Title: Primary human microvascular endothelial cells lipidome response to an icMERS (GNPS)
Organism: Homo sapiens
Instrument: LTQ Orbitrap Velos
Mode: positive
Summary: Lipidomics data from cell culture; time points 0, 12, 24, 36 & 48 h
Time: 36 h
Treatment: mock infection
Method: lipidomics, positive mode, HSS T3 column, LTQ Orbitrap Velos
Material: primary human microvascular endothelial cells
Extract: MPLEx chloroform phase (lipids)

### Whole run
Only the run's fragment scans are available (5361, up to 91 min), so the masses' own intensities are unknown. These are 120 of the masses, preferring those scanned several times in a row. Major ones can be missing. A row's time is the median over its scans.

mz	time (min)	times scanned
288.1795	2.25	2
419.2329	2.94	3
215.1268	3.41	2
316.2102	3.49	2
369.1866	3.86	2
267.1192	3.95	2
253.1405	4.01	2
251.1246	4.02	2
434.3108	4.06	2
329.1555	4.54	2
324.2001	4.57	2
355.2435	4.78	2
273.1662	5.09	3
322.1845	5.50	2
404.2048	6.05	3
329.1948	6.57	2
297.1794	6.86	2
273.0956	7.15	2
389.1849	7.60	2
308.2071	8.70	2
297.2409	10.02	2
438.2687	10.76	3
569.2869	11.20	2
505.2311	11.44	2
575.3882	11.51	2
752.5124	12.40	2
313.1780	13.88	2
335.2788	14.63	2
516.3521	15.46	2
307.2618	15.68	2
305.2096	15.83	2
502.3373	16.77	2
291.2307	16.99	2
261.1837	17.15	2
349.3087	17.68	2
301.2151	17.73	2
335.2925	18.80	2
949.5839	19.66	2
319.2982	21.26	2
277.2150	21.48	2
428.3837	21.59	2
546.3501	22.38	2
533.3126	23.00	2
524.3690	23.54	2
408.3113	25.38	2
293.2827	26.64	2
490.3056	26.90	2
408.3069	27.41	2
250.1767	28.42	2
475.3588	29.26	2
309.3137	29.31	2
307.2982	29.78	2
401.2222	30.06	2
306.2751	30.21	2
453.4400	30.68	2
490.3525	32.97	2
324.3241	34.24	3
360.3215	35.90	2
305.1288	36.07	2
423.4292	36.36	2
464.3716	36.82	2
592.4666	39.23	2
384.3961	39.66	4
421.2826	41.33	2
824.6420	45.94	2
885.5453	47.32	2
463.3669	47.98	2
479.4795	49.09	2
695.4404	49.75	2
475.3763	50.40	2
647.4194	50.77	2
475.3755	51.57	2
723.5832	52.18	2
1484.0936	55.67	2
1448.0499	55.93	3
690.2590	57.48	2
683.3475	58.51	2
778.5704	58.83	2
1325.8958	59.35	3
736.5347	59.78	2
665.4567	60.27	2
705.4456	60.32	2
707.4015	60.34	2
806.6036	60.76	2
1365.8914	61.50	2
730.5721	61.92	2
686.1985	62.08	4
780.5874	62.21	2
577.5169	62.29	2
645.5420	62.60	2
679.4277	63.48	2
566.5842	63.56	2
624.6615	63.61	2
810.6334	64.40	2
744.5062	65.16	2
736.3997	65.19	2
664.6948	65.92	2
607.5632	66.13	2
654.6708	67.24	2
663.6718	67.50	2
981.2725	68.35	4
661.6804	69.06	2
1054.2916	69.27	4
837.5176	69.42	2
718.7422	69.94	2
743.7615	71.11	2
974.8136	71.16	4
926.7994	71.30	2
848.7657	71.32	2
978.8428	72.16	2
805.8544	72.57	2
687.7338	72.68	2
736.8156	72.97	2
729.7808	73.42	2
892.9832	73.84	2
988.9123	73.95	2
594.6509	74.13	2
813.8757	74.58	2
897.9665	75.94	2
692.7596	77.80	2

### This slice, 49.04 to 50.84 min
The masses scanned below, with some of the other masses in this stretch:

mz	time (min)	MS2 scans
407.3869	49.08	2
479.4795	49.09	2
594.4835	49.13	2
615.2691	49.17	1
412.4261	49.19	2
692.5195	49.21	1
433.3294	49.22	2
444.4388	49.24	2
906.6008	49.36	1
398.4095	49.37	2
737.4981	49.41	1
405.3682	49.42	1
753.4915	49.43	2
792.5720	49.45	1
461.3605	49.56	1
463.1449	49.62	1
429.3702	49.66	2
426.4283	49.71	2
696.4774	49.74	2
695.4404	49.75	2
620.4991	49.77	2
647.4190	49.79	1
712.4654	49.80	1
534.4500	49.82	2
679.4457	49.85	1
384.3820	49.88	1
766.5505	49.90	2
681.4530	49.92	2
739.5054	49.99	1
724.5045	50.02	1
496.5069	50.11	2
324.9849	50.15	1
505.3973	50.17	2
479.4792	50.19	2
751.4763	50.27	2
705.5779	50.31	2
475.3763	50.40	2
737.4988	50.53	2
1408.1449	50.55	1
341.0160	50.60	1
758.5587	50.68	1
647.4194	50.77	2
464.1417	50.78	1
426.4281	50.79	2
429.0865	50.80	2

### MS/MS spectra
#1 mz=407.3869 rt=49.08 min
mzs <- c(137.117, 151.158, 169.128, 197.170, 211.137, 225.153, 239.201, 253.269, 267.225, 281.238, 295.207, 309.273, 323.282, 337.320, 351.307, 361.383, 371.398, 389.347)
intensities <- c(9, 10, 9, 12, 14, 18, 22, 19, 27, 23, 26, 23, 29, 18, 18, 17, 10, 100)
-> Composition C27H51O2+; not identified further. This scan alone may not settle the call. Much of the strong signal is not assigned to this ion.

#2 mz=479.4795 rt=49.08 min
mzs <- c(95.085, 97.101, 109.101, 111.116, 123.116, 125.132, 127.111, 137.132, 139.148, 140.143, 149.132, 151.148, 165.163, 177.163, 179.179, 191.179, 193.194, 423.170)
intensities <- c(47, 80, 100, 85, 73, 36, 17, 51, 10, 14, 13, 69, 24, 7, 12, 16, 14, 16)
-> Low-mass fragments fit 165.163 C12H21+, 151.148 C11H19+, 149.132 C11H17+, 140.143 C9H18N+, 139.148 C10H19+, 137.132 C10H17+, 127.111 C8H15O+, 125.132 C9H17+, 123.116 C9H15+, 111.116 C8H15+, 109.101 C8H13+, 97.101 C7H13+, 95.085 C7H11+. No confident formula. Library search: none.

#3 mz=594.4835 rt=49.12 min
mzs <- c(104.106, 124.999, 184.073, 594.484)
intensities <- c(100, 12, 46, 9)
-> Composition C32H69NO6P+; not identified further.
Fragment ions:
- 594.484: C32H69NO6P+ (precursor)
- 184.073: C5H15NO4P+
- 124.999: C2H6O4P+
- 104.106: C5H14NO+

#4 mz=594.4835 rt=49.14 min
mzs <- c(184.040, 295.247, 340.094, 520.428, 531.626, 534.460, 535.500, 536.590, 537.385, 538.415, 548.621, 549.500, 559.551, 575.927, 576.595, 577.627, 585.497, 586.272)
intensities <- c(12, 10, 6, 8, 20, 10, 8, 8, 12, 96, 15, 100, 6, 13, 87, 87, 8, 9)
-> Composition C32H69NO6P+; not identified further. This scan alone may not settle the call.

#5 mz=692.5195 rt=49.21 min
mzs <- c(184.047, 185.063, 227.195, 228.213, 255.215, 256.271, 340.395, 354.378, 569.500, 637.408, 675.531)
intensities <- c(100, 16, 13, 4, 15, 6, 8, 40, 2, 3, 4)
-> Composition C37H75NO8P+; not identified further. This scan alone may not settle the call.

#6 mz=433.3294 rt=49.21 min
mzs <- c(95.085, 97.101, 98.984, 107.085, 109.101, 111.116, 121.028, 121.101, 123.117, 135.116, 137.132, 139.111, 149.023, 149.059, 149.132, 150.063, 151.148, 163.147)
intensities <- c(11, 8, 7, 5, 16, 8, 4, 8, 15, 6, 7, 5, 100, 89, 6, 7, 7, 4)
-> Ion C27H45O4+, likely [M+H]+ of C27H44O4; structure open.
Fragment ions:
- 163.147: C12H19+
- 151.148: C11H19+
- 149.132: C11H17+
- 149.059: C9H9O2+
- 149.023: C8H5O3+
- 139.111: C9H15O+
- 137.132: C10H17+
- 135.116: C10H15+
- 123.117: C9H15+
- 121.101: C9H13+
- 121.028: C7H5O2+
- 111.116: C8H15+
- 109.101: C8H13+
- 107.085: C8H11+
- 97.101: C7H13+
- 95.085: C7H11+

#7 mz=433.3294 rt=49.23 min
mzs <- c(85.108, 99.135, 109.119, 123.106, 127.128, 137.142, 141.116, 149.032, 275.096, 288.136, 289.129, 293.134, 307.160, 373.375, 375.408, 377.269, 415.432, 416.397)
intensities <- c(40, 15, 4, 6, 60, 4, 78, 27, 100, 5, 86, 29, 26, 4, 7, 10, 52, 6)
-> Composition C27H45O4+; not identified further. This scan alone may not settle the call. Much of the strong signal is not assigned to this ion.

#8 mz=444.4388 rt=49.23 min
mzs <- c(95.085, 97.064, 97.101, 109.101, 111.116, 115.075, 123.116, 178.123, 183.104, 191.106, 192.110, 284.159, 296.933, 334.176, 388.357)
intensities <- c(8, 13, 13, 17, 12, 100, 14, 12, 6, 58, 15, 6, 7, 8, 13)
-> Tentative composition C27H58NO3+. This scan alone may not settle the call.
Fragment ions:
- 123.116: C9H15+
- 115.075: C6H11O2+
- 111.116: C8H15+
- 109.101: C8H13+
- 97.101: C7H13+
- 97.064: C6H9O+
- 95.085: C7H11+
Structure candidates for C27H54O3 [M+NH4]+, most likely first:
- octyl 10-hydroxy-9-methyloctadecanoate, CCCCCCCCOC(=O)CCCCCCCC(C)C(O)CCCCCCCC, p=12%
- decyl 8-hydroxyheptadecanoate, CCCCCCCCCCOC(=O)CCCCCCC(O)CCCCCCCCC, p=5%
- pentadecyl 7-hydroxydodecanoate, CCCCCCCCCCCCCCCOC(=O)CCCCCC(O)CCCCC, p=3%
- not listed, p=80%

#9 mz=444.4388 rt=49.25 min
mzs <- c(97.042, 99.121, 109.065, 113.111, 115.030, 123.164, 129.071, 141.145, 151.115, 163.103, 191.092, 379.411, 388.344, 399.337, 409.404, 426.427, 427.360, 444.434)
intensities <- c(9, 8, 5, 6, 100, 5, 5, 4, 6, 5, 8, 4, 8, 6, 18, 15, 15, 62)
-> Precursor loses H2O to 426.427, H2O + NH3 to 409.404. Low-mass fragments fit 109.065 C7H9O+. No confident formula. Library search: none.

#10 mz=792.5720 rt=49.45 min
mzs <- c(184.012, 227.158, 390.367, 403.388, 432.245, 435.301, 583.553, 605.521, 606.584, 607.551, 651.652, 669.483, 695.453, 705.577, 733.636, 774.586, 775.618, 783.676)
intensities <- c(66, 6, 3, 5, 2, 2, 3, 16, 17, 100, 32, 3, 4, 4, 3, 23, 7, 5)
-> Tentative composition C42H83NO10P+.

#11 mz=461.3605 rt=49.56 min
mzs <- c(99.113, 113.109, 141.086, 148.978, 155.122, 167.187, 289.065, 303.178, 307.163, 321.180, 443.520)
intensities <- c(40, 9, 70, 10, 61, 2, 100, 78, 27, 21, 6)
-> Tentative composition C29H49O4+. This scan alone may not settle the call. Much of the strong signal is not assigned to this ion.

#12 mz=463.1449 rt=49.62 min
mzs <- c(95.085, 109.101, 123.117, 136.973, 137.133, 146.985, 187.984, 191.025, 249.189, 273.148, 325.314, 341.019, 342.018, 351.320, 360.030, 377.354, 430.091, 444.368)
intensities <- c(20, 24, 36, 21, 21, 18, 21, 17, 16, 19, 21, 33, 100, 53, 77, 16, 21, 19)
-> Low-mass fragments fit 123.117 C9H15+, 109.101 C8H13+, 95.085 C7H11+. No confident formula. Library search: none.

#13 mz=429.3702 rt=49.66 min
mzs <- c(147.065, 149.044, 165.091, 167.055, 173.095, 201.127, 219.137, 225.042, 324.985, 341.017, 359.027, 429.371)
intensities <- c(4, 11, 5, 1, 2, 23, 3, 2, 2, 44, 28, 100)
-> Reads as siloxane background ion.

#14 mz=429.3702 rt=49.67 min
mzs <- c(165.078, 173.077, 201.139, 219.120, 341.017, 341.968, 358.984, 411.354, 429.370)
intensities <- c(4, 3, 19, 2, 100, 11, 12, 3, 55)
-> Reads as siloxane background ion. This scan alone may not settle the call.

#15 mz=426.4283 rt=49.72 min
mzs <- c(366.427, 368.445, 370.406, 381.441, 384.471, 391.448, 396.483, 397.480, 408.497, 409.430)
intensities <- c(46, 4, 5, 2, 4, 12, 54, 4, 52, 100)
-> Tentative composition C27H56NO2+. Much of the strong signal is not assigned to this ion.

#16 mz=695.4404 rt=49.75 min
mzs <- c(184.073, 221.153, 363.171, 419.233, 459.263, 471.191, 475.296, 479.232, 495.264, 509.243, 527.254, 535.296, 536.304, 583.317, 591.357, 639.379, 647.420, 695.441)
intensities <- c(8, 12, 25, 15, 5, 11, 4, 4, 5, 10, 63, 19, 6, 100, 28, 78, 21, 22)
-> Precursor loses C4H8 to 639.379. Formula candidates: C42H64O6P+ 0.20. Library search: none.

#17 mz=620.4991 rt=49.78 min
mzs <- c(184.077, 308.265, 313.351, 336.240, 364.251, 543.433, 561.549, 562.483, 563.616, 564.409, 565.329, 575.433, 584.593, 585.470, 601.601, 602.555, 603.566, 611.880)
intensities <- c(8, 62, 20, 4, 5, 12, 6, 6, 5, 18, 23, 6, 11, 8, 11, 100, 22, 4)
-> Composition C34H71NO6P+; not identified further. This scan alone may not settle the call.

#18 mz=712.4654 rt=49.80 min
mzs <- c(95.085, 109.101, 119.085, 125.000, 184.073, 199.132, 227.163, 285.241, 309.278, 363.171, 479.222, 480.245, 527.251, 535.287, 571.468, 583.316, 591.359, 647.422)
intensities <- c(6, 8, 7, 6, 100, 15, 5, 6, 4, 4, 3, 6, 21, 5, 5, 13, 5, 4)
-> Low-mass fragments fit 119.085 C9H11+, 109.101 C8H13+, 95.085 C7H11+. No confident formula. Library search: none.

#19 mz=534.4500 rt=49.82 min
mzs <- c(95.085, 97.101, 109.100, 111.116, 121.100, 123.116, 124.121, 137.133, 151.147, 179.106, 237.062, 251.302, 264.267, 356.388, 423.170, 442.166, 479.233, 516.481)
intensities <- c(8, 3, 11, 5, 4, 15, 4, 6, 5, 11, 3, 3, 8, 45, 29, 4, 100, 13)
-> Low-mass fragments fit 137.133 C10H17+, 123.116 C9H15+, 109.100 C8H13+, 95.085 C7H11+. No confident formula. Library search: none.

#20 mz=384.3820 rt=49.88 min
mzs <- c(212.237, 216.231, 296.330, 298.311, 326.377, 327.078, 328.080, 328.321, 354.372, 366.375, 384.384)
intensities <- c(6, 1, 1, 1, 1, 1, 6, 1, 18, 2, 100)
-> Composition C24H50NO2+; not identified further.
Fragment ions:
- 384.384: C24H50NO2+ (precursor)
- 354.372: C23H48NO+
- 326.377: C22H48N+
- 212.237: C14H30N+

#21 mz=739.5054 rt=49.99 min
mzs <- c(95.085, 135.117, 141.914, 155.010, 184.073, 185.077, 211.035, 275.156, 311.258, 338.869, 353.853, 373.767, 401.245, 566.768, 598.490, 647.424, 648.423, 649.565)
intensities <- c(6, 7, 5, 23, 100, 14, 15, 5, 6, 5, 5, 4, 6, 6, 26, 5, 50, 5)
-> Precursor loses C2H8NO4P to 598.490. Low-mass fragments fit 135.117 C10H15+, 95.085 C7H11+. No confident formula. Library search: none.

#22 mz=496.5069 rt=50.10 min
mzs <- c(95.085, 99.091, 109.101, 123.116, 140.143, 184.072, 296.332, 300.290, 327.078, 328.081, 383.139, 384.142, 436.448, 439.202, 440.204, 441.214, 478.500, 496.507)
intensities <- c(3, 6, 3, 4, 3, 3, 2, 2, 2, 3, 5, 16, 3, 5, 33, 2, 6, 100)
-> Tentative composition C32H66NO2+. This scan alone may not settle the call.

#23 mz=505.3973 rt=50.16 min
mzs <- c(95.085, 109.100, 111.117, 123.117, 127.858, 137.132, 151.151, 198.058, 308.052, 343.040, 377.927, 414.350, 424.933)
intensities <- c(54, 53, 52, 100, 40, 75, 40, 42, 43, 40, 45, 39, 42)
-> Tentative composition C30H53N2O4+.

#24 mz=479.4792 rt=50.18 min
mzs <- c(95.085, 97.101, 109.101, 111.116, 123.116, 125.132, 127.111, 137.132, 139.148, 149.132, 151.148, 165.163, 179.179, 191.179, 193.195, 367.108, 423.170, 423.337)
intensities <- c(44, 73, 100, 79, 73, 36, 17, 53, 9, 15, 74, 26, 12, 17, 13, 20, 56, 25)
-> Tentative composition C32H63O2+. This scan alone may not settle the call.
Fragment ions:
- 193.195: C14H25+
- 191.179: C14H23+
- 179.179: C13H23+
- 165.163: C12H21+
- 151.148: C11H19+
- 149.132: C11H17+
- 139.148: C10H19+
- 137.132: C10H17+
- 127.111: C8H15O+
- 125.132: C9H17+
- 123.116: C9H15+
- 111.116: C8H15+
- 109.101: C8H13+
- 97.101: C7H13+
- 95.085: C7H11+

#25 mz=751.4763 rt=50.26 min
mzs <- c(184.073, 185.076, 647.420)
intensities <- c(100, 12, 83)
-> Formula candidates: C33H71N2O16+ 0.11. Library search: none.

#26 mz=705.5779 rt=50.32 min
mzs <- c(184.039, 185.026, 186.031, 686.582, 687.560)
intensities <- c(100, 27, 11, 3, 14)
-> Tentative composition C40H82O7P+. This scan alone may not settle the call. Much of the strong signal is not assigned to this ion.

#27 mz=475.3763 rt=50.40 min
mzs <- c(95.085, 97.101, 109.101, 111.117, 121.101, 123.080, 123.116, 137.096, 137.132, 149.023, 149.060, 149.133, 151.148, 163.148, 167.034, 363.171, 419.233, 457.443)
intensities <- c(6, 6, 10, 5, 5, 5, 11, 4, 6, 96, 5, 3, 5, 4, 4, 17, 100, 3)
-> Composition C30H51O4+; not identified further.
Fragment ions:
- 151.148: C11H19+
- 149.060: C9H9O2+
- 149.023: C8H5O3+
- 137.132: C10H17+
- 123.116: C9H15+
- 123.080: C8H11O+
- 121.101: C9H13+
- 111.117: C8H15+
- 109.101: C8H13+
- 97.101: C7H13+
- 95.085: C7H11+

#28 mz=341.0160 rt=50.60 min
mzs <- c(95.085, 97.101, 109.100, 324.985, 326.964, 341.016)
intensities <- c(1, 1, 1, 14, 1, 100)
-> Formula candidates: C14H14ClN2O2S2+ 0.24; C10H15O9P2+ 0.11; C10H13O11S+ 0.10. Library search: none.

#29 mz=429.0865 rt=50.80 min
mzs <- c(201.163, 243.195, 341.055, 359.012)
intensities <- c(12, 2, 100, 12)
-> Reads as siloxane background ion. This scan alone may not settle the call.

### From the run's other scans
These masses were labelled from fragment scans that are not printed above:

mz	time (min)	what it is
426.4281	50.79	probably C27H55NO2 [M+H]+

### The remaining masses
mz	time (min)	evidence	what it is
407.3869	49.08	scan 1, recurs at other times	probably C27H51O2+ (the spectrum may be mixed) (perhaps background, or a peak's tail)
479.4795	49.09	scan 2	unknown
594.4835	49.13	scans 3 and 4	C32H69NO6P+
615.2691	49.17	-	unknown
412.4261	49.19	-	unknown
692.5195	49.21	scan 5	probably C37H75NO8P+
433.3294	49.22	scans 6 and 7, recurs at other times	probably C27H44O4 [M+H]+ (perhaps background, or a peak's tail)
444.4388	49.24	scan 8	tentatively C27H58NO3+
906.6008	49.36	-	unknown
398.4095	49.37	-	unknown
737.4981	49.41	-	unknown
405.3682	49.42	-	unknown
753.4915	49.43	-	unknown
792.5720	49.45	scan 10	tentatively C42H83NO10P+
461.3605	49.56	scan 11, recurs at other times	tentatively C29H49O4+ (the spectrum may be mixed) (perhaps background, or a peak's tail)
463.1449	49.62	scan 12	unknown
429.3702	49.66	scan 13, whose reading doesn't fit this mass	unknown
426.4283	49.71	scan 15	tentatively C27H56NO2+ (the spectrum may be mixed)
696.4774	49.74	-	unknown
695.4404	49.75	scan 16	unknown
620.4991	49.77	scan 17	probably C34H71NO6P+
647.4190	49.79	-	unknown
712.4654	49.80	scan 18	unknown
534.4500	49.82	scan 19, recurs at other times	unknown (perhaps background, or a peak's tail)
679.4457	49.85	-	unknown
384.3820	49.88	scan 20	C24H50NO2+
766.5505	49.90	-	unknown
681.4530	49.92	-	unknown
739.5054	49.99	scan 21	unknown
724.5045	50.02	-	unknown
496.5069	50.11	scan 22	tentatively C32H66NO2+
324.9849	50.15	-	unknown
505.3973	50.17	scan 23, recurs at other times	tentatively C30H53N2O4+ (perhaps background, or a peak's tail)
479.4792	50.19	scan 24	tentatively C32H63O2+
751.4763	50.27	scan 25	unknown
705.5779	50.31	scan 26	tentatively C40H82O7P+ (the spectrum may be mixed)
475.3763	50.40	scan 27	C30H51O4+
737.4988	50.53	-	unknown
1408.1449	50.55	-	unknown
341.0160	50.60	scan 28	unknown
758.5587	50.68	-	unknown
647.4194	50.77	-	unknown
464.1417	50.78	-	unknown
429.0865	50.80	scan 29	probably a siloxane background ion